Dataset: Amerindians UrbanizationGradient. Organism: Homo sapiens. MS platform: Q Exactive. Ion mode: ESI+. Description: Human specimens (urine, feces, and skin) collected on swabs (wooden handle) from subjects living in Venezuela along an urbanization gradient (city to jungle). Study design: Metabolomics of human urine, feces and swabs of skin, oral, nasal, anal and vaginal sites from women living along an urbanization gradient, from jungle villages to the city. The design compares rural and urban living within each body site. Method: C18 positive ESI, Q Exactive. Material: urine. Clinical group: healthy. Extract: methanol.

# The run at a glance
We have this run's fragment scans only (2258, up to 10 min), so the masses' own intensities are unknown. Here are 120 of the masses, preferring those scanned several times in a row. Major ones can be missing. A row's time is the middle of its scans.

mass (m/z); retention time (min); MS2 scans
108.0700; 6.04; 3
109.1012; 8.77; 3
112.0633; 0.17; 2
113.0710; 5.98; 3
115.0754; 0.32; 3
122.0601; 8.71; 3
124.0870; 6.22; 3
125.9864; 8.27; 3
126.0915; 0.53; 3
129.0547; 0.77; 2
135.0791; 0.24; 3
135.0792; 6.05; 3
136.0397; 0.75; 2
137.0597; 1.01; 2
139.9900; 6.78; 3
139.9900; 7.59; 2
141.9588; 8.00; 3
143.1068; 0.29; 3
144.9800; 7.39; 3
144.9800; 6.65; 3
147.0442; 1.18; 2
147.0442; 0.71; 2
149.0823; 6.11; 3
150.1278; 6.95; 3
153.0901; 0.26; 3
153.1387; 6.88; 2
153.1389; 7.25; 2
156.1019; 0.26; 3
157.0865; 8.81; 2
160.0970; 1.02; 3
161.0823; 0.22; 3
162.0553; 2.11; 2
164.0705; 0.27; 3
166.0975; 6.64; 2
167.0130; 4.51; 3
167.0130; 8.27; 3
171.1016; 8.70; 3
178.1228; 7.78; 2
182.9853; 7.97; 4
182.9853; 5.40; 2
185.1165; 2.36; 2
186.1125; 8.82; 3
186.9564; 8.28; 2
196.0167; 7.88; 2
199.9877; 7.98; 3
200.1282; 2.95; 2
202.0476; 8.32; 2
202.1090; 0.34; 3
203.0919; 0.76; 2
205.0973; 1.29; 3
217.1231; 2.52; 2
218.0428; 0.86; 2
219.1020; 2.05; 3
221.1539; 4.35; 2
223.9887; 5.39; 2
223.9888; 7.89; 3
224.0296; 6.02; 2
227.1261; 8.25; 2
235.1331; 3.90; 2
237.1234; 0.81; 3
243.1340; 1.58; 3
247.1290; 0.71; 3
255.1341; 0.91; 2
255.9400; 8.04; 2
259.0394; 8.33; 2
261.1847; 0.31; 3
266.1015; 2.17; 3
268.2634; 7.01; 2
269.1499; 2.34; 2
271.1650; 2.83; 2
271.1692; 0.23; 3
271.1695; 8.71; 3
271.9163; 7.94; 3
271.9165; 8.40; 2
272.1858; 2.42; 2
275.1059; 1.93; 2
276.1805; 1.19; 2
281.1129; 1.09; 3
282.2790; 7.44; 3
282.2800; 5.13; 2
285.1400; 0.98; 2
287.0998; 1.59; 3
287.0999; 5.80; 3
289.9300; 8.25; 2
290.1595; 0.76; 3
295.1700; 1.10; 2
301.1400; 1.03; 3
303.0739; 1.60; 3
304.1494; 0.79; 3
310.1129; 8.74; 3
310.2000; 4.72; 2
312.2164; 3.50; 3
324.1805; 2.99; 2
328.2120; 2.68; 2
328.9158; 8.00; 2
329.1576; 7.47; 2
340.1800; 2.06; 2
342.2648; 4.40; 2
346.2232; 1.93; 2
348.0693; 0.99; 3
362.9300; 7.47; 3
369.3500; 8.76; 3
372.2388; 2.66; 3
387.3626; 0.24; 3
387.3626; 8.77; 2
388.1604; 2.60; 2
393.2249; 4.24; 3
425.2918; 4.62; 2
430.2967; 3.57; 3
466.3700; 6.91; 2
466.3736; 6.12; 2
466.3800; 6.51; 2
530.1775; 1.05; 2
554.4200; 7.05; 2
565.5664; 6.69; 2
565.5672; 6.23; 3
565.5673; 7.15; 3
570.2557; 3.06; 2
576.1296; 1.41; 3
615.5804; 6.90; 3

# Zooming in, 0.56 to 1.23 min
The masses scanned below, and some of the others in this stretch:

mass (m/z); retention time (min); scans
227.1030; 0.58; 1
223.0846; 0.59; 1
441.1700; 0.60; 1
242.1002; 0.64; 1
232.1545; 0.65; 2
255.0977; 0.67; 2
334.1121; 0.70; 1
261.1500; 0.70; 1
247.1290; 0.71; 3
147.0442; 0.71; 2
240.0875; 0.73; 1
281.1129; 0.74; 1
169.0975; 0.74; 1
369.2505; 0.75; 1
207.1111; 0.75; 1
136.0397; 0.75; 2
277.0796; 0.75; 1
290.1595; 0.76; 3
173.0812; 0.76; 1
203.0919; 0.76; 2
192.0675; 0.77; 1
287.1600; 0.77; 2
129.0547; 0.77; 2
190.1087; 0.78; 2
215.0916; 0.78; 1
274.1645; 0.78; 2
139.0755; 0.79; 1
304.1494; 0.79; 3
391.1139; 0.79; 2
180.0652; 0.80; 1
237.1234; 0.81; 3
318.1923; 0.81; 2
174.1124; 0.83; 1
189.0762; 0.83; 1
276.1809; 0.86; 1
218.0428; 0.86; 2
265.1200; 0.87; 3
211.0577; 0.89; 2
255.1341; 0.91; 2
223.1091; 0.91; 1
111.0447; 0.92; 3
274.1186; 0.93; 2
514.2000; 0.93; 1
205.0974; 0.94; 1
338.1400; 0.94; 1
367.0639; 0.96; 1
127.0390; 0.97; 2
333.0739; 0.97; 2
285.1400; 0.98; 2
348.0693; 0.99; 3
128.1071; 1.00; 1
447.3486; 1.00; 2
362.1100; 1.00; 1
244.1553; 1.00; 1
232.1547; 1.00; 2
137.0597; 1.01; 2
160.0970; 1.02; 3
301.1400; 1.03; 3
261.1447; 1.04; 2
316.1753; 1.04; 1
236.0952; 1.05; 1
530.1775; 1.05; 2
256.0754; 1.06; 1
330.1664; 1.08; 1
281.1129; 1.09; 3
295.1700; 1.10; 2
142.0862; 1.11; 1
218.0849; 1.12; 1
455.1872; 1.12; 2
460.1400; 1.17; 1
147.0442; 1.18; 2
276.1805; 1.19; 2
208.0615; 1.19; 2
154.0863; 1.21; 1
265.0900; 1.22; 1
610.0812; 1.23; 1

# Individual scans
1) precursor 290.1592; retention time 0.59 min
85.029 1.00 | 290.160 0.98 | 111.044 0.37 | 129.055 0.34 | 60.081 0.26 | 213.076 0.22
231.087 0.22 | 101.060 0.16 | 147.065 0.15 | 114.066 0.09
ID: Lipid CAR 6:1;O2 (C13H23NO6, [M+H]+), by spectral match. Only the carbons, unsaturation and extra oxygens of the chain are known.
Peak assignments: 290.160 C13H24NO6+ (precursor); 231.087 C10H15O6+ loss of C3H9N; 213.076 C10H13O5+; 129.055 C6H9O3+ loss of C7H15NO3; 111.044 C6H7O2+ loss of C7H17NO4; 101.060 C5H9O2+ loss of C8H15NO4; 85.029 C4H5O2+; 60.081 C3H10N+

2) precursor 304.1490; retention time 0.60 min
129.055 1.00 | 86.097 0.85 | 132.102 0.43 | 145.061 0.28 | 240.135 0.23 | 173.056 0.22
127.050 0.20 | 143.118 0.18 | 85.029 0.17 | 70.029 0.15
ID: Ion formula probably C12H22N3O6+. A better scan would help confirm this.
Peak assignments: 240.135 C11H18N3O3+ loss of CH2O2 + H2O; 173.056 C6H9N2O4+ loss of C6H13NO2; 145.061 C5H9N2O3+ loss of C7H13NO3; 143.118 C7H15N2O+ loss of C5H7NO5; 132.102 C6H14NO2+ loss of C6H8N2O4; 129.055 C6H9O3+ loss of C6H13N3O3; 127.050 C5H7N2O2+ loss of C7H15NO4; 86.097 C5H12N+; 85.029 C4H5O2+; 70.029 C3H4NO+
Candidates for C12H21N3O6 [M+H]+, with the chance of each: Asp-Gly-Leu, CC(C)CC(NC(=O)CNC(=O)C(N)CC(=O)O)C(=O)O (0.07); Asp-Gly-Ile, CCC(C)C(NC(=O)CNC(=O)C(N)CC(=O)O)C(=O)O (0.04); something else (0.89)

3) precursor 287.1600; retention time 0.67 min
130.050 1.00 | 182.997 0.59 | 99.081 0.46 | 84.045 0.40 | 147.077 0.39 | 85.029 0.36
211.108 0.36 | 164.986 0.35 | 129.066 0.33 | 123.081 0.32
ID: Ion formula probably C13H23N2O5+. Likely class: Carboxylic acids and derivatives.
Peak assignments: 211.108 C10H15N2O3+ loss of C3H8O2; 147.077 C5H11N2O3+ loss of C8H12O2; 130.050 C5H8NO3+ loss of C8H15NO2; 129.066 C5H9N2O2+ loss of C8H14O3; 123.081 C8H11O+ loss of C5H12N2O4; 99.081 C6H11O+ loss of C7H12N2O4; 85.029 C4H5O2+; 84.045 C4H6NO+

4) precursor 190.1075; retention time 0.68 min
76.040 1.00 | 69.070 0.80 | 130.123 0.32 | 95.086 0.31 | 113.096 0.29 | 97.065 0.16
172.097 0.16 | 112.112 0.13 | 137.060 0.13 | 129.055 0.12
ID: Composition C8H16NO4+; not identified further. Likely class: Carboxylic acids and derivatives.
Peak assignments: 172.097 C8H14NO3+ loss of H2O; 137.060 C8H9O2+ loss of 2 H2O + NH3; 129.055 C6H9O3+ loss of C2H7NO; 113.096 C7H13O+ loss of CH3NO3; 112.112 C7H14N+ loss of CH2O4; 97.065 C6H9O+ loss of C2H7NO3; 95.086 C7H11+ loss of CH5NO4; 76.040 C2H6NO2+ loss of C6H10O2; 69.070 C5H9+ loss of C3H7NO4

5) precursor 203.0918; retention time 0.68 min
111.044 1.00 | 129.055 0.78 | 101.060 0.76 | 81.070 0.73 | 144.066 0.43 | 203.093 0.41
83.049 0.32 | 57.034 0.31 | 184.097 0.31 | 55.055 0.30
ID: Precursor loses C6H10O4 to 57.034. Small ions: 144.066 C6H10NO3+, 83.049 C5H7O+, 81.070 C6H9+, 57.034 C3H5O+, 55.055 C4H7+. No confident formula. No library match.

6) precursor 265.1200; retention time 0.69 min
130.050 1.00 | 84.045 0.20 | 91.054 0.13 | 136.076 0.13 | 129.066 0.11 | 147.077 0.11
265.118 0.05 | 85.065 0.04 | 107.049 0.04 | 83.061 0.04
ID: [M+H]+ of Phenylacetylglutamine (C13H16N2O4); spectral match. c1ccc(CC(=O)NC(CCC(N)=O)C(=O)O)cc1.
Peak assignments: 265.118 C13H17N2O4+ (precursor); 147.077 C5H11N2O3+ from *NC(CCC(N)=O)C(=O)O; 136.076 C8H10NO+ from *NC(=O)Cc1ccccc1; 130.050 C5H8NO3+ from *C(CCC(N)=O)C(=O)O; 129.066 C5H9N2O2+ loss of C8H8O2; 91.054 C7H7+ benzyl/tropylium; 84.045 C4H6NO+ loss of C9H11NO3; 83.061 C4H7N2+ loss of C9H10O4

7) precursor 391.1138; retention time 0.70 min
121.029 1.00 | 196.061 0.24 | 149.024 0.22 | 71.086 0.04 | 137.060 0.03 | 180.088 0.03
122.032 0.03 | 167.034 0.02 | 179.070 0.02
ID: Composition C18H19N2O8+; not identified further.
Peak assignments: 196.061 C9H10NO4+ loss of C9H9NO4; 149.024 C8H5O3+; 121.029 C7H5O2+

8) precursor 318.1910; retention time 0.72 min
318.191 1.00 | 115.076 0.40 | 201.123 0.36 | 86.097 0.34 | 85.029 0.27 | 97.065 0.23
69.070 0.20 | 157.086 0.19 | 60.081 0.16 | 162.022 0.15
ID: acylcarnitine; CAR 8:1;O2; C15H27NO6; [M+H]+.
Peak assignments: 318.191 C15H28NO6+ (precursor); 157.086 C8H13O3+ loss of C7H15NO3; 115.076 C6H11O2+; 97.065 C6H9O+; 86.097 C5H12N+; 85.029 C4H5O2+; 69.070 C5H9+; 60.081 C3H10N+

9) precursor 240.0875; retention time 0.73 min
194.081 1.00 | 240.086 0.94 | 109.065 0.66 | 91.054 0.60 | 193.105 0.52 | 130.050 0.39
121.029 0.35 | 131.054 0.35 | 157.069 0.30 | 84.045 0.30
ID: Composition C11H14NO5+; not identified further.
Peak assignments: 240.086 C11H14NO5+ (precursor); 194.081 C10H12NO3+ loss of CH2O2; 130.050 C5H8NO3+ loss of C6H6O2; 121.029 C7H5O2+ loss of C4H9NO3; 109.065 C7H9O+ loss of C4H5NO4; 91.054 C7H7+ loss of C4H7NO5; 84.045 C4H6NO+ loss of C7H8O4
Candidates for C11H13NO5 [M+H]+, with the chance of each: O=C(CO)NC(Cc1ccc(O)cc1)C(=O)O (0.05); 3-(4-hydroxyphenyl)-2-(methoxycarbonylamino)propanoic acid, COC(=O)NC(Cc1ccc(O)cc1)C(=O)O (0.05); something else (0.90)

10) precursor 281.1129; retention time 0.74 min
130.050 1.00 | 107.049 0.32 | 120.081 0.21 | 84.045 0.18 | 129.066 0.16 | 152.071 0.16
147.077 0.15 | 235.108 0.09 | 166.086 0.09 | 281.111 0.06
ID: Level 3: related to FA 9:4 amide of glutamine, with +O -CH2 (+1.9793 Da). That gives C13H16N2O5 ([M+H]+). The link is tentative.
Peak assignments: 281.111 C13H17N2O5+ (precursor); 235.108 C12H15N2O3+ loss of CH2O2; 152.071 C8H10NO2+ loss of C5H7NO3; 147.077 C5H11N2O3+ loss of C8H6O2; 130.050 C5H8NO3+ loss of C8H9NO2; 129.066 C5H9N2O2+ loss of C8H8O3; 120.081 C8H10N+ loss of C5H7NO5; 107.049 C7H7O+ loss of C6H10N2O4; 84.045 C4H6NO+ loss of C9H11NO4

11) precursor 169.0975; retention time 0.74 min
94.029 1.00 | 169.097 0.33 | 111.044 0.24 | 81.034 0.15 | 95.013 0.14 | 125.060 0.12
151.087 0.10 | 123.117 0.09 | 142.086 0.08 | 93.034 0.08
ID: Composition C8H13N2O2+; not identified further.
Peak assignments: 169.097 C8H13N2O2+ (precursor); 151.087 C8H11N2O+ loss of H2O; 142.086 C7H12NO2+ loss of HCN; 125.060 C7H9O2+ loss of CH4N2; 111.044 C6H7O2+ loss of C2H6N2; 95.013 C5H3O2+ loss of C3H10N2; 94.029 C5H4NO+ loss of C3H9NO; 93.034 C6H5O+ loss of C2H8N2O; 81.034 C5H5O+ loss of C3H8N2O

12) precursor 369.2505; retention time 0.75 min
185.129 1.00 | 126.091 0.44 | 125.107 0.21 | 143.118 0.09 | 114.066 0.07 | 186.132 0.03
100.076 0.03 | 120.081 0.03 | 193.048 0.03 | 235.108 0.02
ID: Composition C18H33N4O4+; not identified further.
Peak assignments: 185.129 C9H17N2O2+ loss of C9H16N2O2; 143.118 C7H15N2O+; 126.091 C7H12NO+; 125.107 C7H13N2+; 114.066 C4H8N3O+

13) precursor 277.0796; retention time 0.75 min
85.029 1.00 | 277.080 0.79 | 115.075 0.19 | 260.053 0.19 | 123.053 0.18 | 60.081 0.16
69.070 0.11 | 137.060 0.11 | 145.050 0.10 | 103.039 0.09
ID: [M+Na]+ of C11H14N2O5; a weak lead is Cc1occc1C(=O)NC(CCC(N)=O)C(=O)O or something close to it.
Peak assignments: 277.080 C11H14N2NaO5+ (precursor); 260.053 C11H11NNaO5+ loss of NH3; 145.050 C6H9O4+ loss of C5H5N2NaO; 137.060 C8H9O2+ loss of C3H5N2NaO3; 123.053 C4H8N2NaO+ loss of C7H6O4; 115.075 C6H11O2+ loss of C5H3N2NaO3; 103.039 C4H7O3+ loss of C7H7N2NaO2; 85.029 C4H5O2+ loss of C7H9N2NaO3; 69.070 C5H9+; 60.081 C3H10N+
Candidates for C11H14N2O5 [M+Na]+, with the chance of each: Cc1occc1C(=O)NC(CCC(N)=O)C(=O)O (0.40); something else (0.60)

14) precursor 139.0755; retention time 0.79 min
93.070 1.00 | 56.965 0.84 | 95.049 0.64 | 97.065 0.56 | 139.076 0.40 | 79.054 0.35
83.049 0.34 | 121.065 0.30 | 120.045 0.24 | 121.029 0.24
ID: Composition C8H11O2+; not identified further.
Peak assignments: 139.076 C8H11O2+ (precursor); 121.065 C8H9O+ loss of H2O; 97.065 C6H9O+ loss of C2H2O; 95.049 C6H7O+ loss of C2H4O; 93.070 C7H9+ loss of CH2O2; 83.049 C5H7O+ loss of C3H4O; 79.054 C6H7+ loss of C2H4O2

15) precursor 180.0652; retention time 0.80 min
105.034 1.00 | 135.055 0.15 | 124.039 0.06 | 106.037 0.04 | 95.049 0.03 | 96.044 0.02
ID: Composition C9H10NO3+; not identified further. Likely class: Benzene and substituted derivatives.
Peak assignments: 124.039 C6H6NO2+ loss of C3H4O; 105.034 C7H5O+ loss of C2H5NO2

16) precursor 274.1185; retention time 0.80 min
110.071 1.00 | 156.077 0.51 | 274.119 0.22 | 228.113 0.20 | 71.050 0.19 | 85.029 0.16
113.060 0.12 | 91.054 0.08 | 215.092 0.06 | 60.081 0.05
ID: Level 3: C14H15N3O3 | [M+H]+ | O=C(Cc1ccccc1)NC(Cc1cnc[nH]1)C(=O)O or isomer.
Peak assignments: 274.119 C14H16N3O3+ (precursor); 228.113 C13H14N3O+ loss of CH2O2; 156.077 C6H10N3O2+ loss of C8H6O; 110.071 C5H8N3+ loss of C9H8O3; 91.054 C7H7+ loss of C7H9N3O3

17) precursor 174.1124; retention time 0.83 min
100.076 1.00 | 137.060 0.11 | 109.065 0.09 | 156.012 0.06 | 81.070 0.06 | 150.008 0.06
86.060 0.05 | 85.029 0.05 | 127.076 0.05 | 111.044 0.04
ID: C8H16NO3+; most likely C8H15NO3 as [M+H]+. No structure assigned.
Peak assignments: 127.076 C7H11O2+ loss of CH5NO; 109.065 C7H9O+; 100.076 C5H10NO+ loss of C3H6O2; 86.060 C4H8NO+ loss of C4H8O2; 85.029 C4H5O2+ loss of C4H11NO; 81.070 C6H9+ loss of C2H7NO3

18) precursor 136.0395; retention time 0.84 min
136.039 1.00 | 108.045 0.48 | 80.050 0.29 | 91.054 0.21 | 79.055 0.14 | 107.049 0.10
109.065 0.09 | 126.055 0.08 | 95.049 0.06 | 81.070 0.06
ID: Composition C7H6NO2+; not identified further.
Peak assignments: 136.039 C7H6NO2+ (precursor); 108.045 C6H6NO+ loss of CO; 80.050 C5H6N+ loss of C2O2

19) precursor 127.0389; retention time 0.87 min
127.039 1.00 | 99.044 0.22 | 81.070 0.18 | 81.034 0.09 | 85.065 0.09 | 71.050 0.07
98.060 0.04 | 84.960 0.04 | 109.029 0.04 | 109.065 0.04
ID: Composition C6H7O3+; not identified further.
Peak assignments: 127.039 C6H7O3+ (precursor); 109.029 C6H5O2+ loss of H2O; 99.044 C5H7O2+ loss of CO; 81.034 C5H5O+ loss of CH2O2; 71.050 C4H7O+ loss of C2O2

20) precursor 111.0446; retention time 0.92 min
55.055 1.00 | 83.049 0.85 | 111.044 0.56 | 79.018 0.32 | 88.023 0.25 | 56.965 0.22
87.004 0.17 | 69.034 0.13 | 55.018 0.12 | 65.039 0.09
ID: Composition C6H7O2+; not identified further.
Peak assignments: 111.044 C6H7O2+ (precursor); 83.049 C5H7O+ loss of CO; 79.018 C5H3O+ loss of CH4O; 69.034 C4H5O+ loss of C2H2O; 65.039 C5H5+ loss of CH2O2; 55.055 C4H7+ loss of C2O2; 55.018 C3H3O+ loss of C3H4O

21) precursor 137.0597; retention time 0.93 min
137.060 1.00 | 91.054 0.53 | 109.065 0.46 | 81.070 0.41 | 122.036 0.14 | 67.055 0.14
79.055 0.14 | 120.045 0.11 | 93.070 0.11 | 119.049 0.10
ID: Composition C8H9O2+; not identified further.
Peak assignments: 137.060 C8H9O2+ (precursor); 122.036 C7H6O2+•; 119.049 C8H7O+ loss of H2O; 109.065 C7H9O+ loss of CO; 93.070 C7H9+ loss of CO2; 91.054 C7H7+ loss of CH2O2; 81.070 C6H9+ loss of C2O2; 79.055 C6H7+ loss of C2H2O2; 67.055 C5H7+ loss of C3H2O2

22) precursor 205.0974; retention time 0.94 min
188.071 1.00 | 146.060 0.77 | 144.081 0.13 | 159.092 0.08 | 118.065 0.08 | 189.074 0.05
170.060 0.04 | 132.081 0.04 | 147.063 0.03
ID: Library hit: Tryptophan; C11H12N2O2; [M+H]+; NC(Cc1c[nH]c2ccccc12)C(=O)O. Could also be O=C(O)CNCc1c[nH]c2ccccc12. Class: Organoheterocyclic compounds / Indoles and derivatives.
Peak assignments: 188.071 C11H10NO2+ loss of NH3; 170.060 C11H8NO+ loss of H2O + NH3; 159.092 C10H11N2+ loss of CH2O2; 146.060 C9H8NO+ loss of C2H5NO; 144.081 C10H10N+ loss of CH3NO2; 132.081 C9H10N+ loss of C2H3NO2; 118.065 C8H8N+ loss of C3H5NO2

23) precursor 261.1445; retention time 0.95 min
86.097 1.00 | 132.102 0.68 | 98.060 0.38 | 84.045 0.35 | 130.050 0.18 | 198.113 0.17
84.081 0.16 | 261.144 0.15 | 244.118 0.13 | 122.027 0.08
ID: [M+H]+ of C11H20N2O5. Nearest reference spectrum gamma-Glutamylleucine, CC(C)CC(N=C(O)CCC(N)C(=O)O)C(=O)O; the fit is partial, so an isomer is as likely.
Peak assignments: 261.144 C11H21N2O5+ (precursor); 244.118 C11H18NO5+ loss of NH3; 198.113 C10H16NO3+ loss of CH5NO2; 132.102 C6H14NO2+ loss of C5H7NO3; 130.050 C5H8NO3+ loss of C6H13NO2; 86.097 C5H12N+ loss of C6H9NO5; 84.045 C4H6NO+ loss of C7H15NO4

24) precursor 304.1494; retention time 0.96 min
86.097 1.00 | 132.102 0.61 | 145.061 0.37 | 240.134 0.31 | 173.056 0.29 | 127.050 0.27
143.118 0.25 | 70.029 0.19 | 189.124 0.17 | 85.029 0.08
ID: C12H22N3O6+; most likely C12H21N3O6 as [M+H]+. No structure assigned. Likely class: Polypeptides.
Peak assignments: 240.134 C11H18N3O3+ loss of CH2O2 + H2O; 189.124 C8H17N2O3+ loss of C4H5NO3; 173.056 C6H9N2O4+ loss of C6H13NO2; 145.061 C5H9N2O3+ loss of C7H13NO3; 143.118 C7H15N2O+ loss of C5H7NO5; 132.102 C6H14NO2+ loss of C6H8N2O4; 127.050 C5H7N2O2+ loss of C7H15NO4; 86.097 C5H12N+; 85.029 C4H5O2+; 70.029 C3H4NO+
Candidates for C12H21N3O6 [M+H]+, with the chance of each: Asp-Gly-Leu, CC(C)CC(NC(=O)CNC(=O)C(N)CC(=O)O)C(=O)O (0.16); Asp-Gly-Ile, CCC(C)C(NC(=O)CNC(=O)C(N)CC(=O)O)C(=O)O (0.09); something else (0.75)

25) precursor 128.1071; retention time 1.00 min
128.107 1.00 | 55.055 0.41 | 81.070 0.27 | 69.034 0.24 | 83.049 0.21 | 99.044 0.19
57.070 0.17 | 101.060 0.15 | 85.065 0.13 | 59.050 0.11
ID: Composition C7H14NO+; not identified further.
Peak assignments: 128.107 C7H14NO+ (precursor); 85.065 C5H9O+ loss of C2H5N; 83.049 C5H7O+ loss of C2H7N; 81.070 C6H9+ loss of CH5NO; 69.034 C4H5O+ loss of C3H9N; 59.050 C3H7O+ loss of C4H7N; 57.070 C4H9+ loss of C3H5NO; 55.055 C4H7+ loss of C3H7NO

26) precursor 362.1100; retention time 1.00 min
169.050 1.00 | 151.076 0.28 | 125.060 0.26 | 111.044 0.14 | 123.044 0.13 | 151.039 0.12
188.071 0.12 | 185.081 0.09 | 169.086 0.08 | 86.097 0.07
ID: C14H20NO10+; most likely C14H16O10 as [M+NH4]+. No structure assigned.
Peak assignments: 188.071 C11H10NO2+; 185.081 C9H13O4+ loss of C5H7NO6; 169.086 C9H13O3+ loss of C5H7NO7; 169.050 C8H9O4+ loss of C6H11NO6; 151.076 C9H11O2+; 151.039 C8H7O3+; 125.060 C7H9O2+; 123.044 C7H7O2+; 111.044 C6H7O2+

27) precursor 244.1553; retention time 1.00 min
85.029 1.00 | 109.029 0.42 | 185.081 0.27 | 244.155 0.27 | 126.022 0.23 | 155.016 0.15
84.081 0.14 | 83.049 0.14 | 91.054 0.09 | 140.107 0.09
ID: acylcarnitine; CAR 5:1; C12H21NO4; [M+H]+.
Peak assignments: 244.155 C12H22NO4+ (precursor); 185.081 C9H13O4+ loss of C3H9N; 140.107 C8H14NO+ loss of C4H8O3; 109.029 C6H5O2+; 91.054 C7H7+; 85.029 C4H5O2+ loss of C8H17NO2; 84.081 C5H10N+ loss of C7H12O4; 83.049 C5H7O+ loss of C7H15NO3

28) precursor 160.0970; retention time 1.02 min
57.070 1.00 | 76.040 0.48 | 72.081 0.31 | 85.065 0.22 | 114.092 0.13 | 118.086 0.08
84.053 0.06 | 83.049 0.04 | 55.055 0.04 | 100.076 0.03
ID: C7H14NO3+; most likely C7H13NO3 as [M+H]+. No structure assigned. Likely class: Carboxylic acids and derivatives.
Peak assignments: 118.086 C5H12NO2+ loss of C2H2O; 114.092 C6H12NO+ loss of CH2O2; 85.065 C5H9O+ loss of C2H5NO2; 83.049 C5H7O+ loss of C2H7NO2; 76.040 C2H6NO2+ loss of C5H8O; 72.081 C4H10N+ loss of C3H4O3; 57.070 C4H9+ loss of C3H5NO3
Candidates for C7H13NO3 [M+H]+, with the chance of each: Gly-C5:0, CCCCC(=O)NCC(=O)O (0.18); Isovalerylglycine, CC(C)CC(=O)NCC(=O)O (0.08); something else (0.74)

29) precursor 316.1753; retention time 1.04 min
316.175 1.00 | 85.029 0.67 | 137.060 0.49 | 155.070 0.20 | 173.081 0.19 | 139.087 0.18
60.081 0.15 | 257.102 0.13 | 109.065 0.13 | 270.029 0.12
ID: CAR 8:2;O2, C15H25NO6, [M+H]+; acylcarnitine by its class-specific fragments.
Peak assignments: 316.175 C15H26NO6+ (precursor); 257.102 C12H17O6+ loss of C3H9N; 173.081 C8H13O4+ loss of C7H13NO2; 155.070 C8H11O3+ loss of C7H15NO3; 137.060 C8H9O2+ loss of C7H17NO4; 109.065 C7H9O+; 85.029 C4H5O2+; 60.081 C3H10N+

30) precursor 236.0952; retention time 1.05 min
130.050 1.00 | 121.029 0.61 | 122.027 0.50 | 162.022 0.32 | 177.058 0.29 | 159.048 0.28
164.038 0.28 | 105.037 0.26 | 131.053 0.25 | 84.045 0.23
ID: C9H18NO4S+; most likely C9H17NO4S as [M+H]+. No structure assigned. Likely class: Carboxylic acids and derivatives.
Peak assignments: 177.058 C7H13O3S+ loss of C2H5NO; 164.038 C5H10NO3S+ loss of C4H8O; 162.022 C5H8NO3S+ loss of C4H10O; 159.048 C7H11O2S+ loss of C2H7NO2; 130.050 C5H8NO3+ loss of C4H10OS; 122.027 C3H8NO2S+ loss of C6H10O2; 121.029 C7H5O2+; 105.037 C4H9OS+ loss of C5H9NO3; 84.045 C4H6NO+ loss of C5H12O3S

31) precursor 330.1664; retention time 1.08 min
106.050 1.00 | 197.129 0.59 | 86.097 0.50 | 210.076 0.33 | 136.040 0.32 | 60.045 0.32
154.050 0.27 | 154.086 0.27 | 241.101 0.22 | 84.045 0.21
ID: Composition C14H24N3O6+; not identified further.
Peak assignments: 210.076 C10H12NO4+ loss of C4H12N2O2; 197.129 C10H17N2O2+ loss of C4H7NO4; 154.086 C8H12NO2+ loss of C6H12N2O4; 154.050 C7H8NO3+ loss of C7H16N2O3; 136.040 C7H6NO2+ loss of C7H18N2O4; 106.050 C3H8NO3+; 86.097 C5H12N+; 84.045 C4H6NO+; 60.045 C2H6NO+

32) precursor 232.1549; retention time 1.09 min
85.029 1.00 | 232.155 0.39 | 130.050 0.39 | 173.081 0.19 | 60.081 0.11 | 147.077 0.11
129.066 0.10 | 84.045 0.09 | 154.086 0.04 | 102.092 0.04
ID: Level 3: CAR 4:0 | C11H21NO4 | [M+H]+.
Peak assignments: 232.155 C11H22NO4+ (precursor); 173.081 C8H13O4+ loss of C3H9N; 154.086 C8H12NO2+; 130.050 C5H8NO3+ loss of C6H14O; 102.092 C5H12NO+ loss of C6H10O3; 85.029 C4H5O2+ loss of C7H17NO2; 84.045 C4H6NO+ loss of C7H16O3; 60.081 C3H10N+ loss of C8H12O4

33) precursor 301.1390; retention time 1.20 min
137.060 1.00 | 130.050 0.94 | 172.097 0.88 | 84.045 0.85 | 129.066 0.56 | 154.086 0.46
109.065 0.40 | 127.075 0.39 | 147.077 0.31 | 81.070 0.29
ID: C13H21N2O6+; most likely C13H20N2O6 as [M+H]+. No structure assigned. Likely class: Carboxylic acids and derivatives.
Peak assignments: 172.097 C8H14NO3+ loss of C5H7NO3; 154.086 C8H12NO2+ loss of C5H9NO4; 147.077 C5H11N2O3+ loss of C8H10O3; 137.060 C8H9O2+ loss of C5H12N2O4; 130.050 C5H8NO3+ loss of C8H13NO3; 129.066 C5H9N2O2+ loss of C8H12O4; 127.075 C7H11O2+ loss of C6H10N2O4; 109.065 C7H9O+ loss of C6H12N2O5; 84.045 C4H6NO+; 81.070 C6H9+

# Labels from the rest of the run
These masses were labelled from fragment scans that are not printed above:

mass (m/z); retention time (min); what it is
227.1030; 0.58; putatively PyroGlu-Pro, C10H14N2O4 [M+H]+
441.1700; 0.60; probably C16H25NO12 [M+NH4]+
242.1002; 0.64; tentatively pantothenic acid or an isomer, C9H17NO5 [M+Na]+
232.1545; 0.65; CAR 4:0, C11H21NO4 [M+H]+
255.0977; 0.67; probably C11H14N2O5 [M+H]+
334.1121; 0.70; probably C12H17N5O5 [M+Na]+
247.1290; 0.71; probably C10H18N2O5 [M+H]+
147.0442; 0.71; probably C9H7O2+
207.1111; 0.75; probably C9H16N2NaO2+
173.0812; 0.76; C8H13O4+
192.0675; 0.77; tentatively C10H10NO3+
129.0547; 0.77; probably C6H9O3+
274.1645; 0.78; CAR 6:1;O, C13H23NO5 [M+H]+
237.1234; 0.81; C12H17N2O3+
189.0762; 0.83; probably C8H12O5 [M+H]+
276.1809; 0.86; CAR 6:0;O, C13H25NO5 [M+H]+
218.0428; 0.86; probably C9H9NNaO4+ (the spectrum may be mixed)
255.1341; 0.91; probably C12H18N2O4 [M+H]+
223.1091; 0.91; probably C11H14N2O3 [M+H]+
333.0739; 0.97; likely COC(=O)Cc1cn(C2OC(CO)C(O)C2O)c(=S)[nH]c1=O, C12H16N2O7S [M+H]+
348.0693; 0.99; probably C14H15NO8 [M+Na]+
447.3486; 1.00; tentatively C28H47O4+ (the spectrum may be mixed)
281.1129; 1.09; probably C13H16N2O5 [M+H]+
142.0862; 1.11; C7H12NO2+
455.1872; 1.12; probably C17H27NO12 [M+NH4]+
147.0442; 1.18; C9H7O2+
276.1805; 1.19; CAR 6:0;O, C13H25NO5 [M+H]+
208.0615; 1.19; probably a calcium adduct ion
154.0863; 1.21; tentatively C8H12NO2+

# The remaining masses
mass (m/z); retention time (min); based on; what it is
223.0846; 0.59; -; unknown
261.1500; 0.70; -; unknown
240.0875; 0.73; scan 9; C11H14NO5+
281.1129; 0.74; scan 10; probably C13H16N2O5 [M+H]+
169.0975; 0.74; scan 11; C8H13N2O2+
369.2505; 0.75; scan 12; C18H33N4O4+
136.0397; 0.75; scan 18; C7H6NO2+
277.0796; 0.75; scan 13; tentatively Cc1occc1C(=O)NC(CCC(N)=O)C(=O)O or an isomer, C11H14N2O5 [M+Na]+
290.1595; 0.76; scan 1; putatively CAR 6:1;O2, C13H23NO6 [M+H]+
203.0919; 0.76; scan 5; unknown
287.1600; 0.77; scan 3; tentatively C13H23N2O5+
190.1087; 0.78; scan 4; C8H16NO4+
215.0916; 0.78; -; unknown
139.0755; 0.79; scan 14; C8H11O2+
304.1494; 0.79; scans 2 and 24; probably C12H21N3O6 [M+H]+
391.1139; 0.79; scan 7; C18H19N2O8+
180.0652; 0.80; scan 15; C9H10NO3+
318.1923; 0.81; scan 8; CAR 8:1;O2, C15H27NO6 [M+H]+
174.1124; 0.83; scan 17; probably C8H15NO3 [M+H]+
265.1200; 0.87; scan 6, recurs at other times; putatively Phenylacetylglutamine, C13H16N2O4 [M+H]+ (perhaps background, or a peak's tail)
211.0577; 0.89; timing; probably [M+Na]+ of the molecule that gives 189.0762 (C8H12O5)
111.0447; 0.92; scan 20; C6H7O2+
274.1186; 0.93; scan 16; tentatively O=C(Cc1ccccc1)NC(Cc1cnc[nH]1)C(=O)O or an isomer, C14H15N3O3 [M+H]+
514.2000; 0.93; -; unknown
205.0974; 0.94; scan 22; putatively Tryptophan or an isomer, C11H12N2O2 [M+H]+
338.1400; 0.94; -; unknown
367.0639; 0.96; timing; probably [M+Na]+ of the molecule that gives 362.1100 (C14H16O10)
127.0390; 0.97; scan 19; C6H7O3+
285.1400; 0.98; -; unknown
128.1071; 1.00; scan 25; C7H14NO+
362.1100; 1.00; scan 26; probably C14H16O10 [M+NH4]+
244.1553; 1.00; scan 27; CAR 5:1, C12H21NO4 [M+H]+
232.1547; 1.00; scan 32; CAR 4:0, C11H21NO4 [M+H]+
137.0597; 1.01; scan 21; C8H9O2+
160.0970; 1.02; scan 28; probably C7H13NO3 [M+H]+
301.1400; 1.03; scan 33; probably C13H20N2O6 [M+H]+
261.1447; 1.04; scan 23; tentatively gamma-Glutamylleucine or an isomer, C11H20N2O5 [M+H]+
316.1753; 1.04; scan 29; CAR 8:2;O2, C15H25NO6 [M+H]+
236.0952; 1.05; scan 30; probably C9H17NO4S [M+H]+
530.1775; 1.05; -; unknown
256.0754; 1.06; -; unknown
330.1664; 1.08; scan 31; C14H24N3O6+
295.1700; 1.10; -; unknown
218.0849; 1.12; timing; probably [M+H-H2O]+ of the molecule that gives 236.0952 (C9H17NO4S)
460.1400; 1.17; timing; probably [M+Na]+ of the molecule that gives 455.1872 (C17H27NO12)
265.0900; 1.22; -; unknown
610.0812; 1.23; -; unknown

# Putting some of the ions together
- At 0.83 min, 2 masses probably come from one molecule, C8H12O5: 189.0762 [M+H]+ and 211.0577 [M+Na]+.
- At 1.00 min, 2 masses probably come from one molecule, C14H16O10: 362.1100 [M+NH4]+ and 367.0639 [M+Na]+.
- At 1.05 min, 2 masses probably come from one molecule, C9H17NO4S: 236.0952 [M+H]+ and 218.0849 [M+H-H2O]+.
- At 1.12 min, 2 masses probably come from one molecule, C17H27NO12: 455.1872 [M+NH4]+ and 460.1400 [M+Na]+.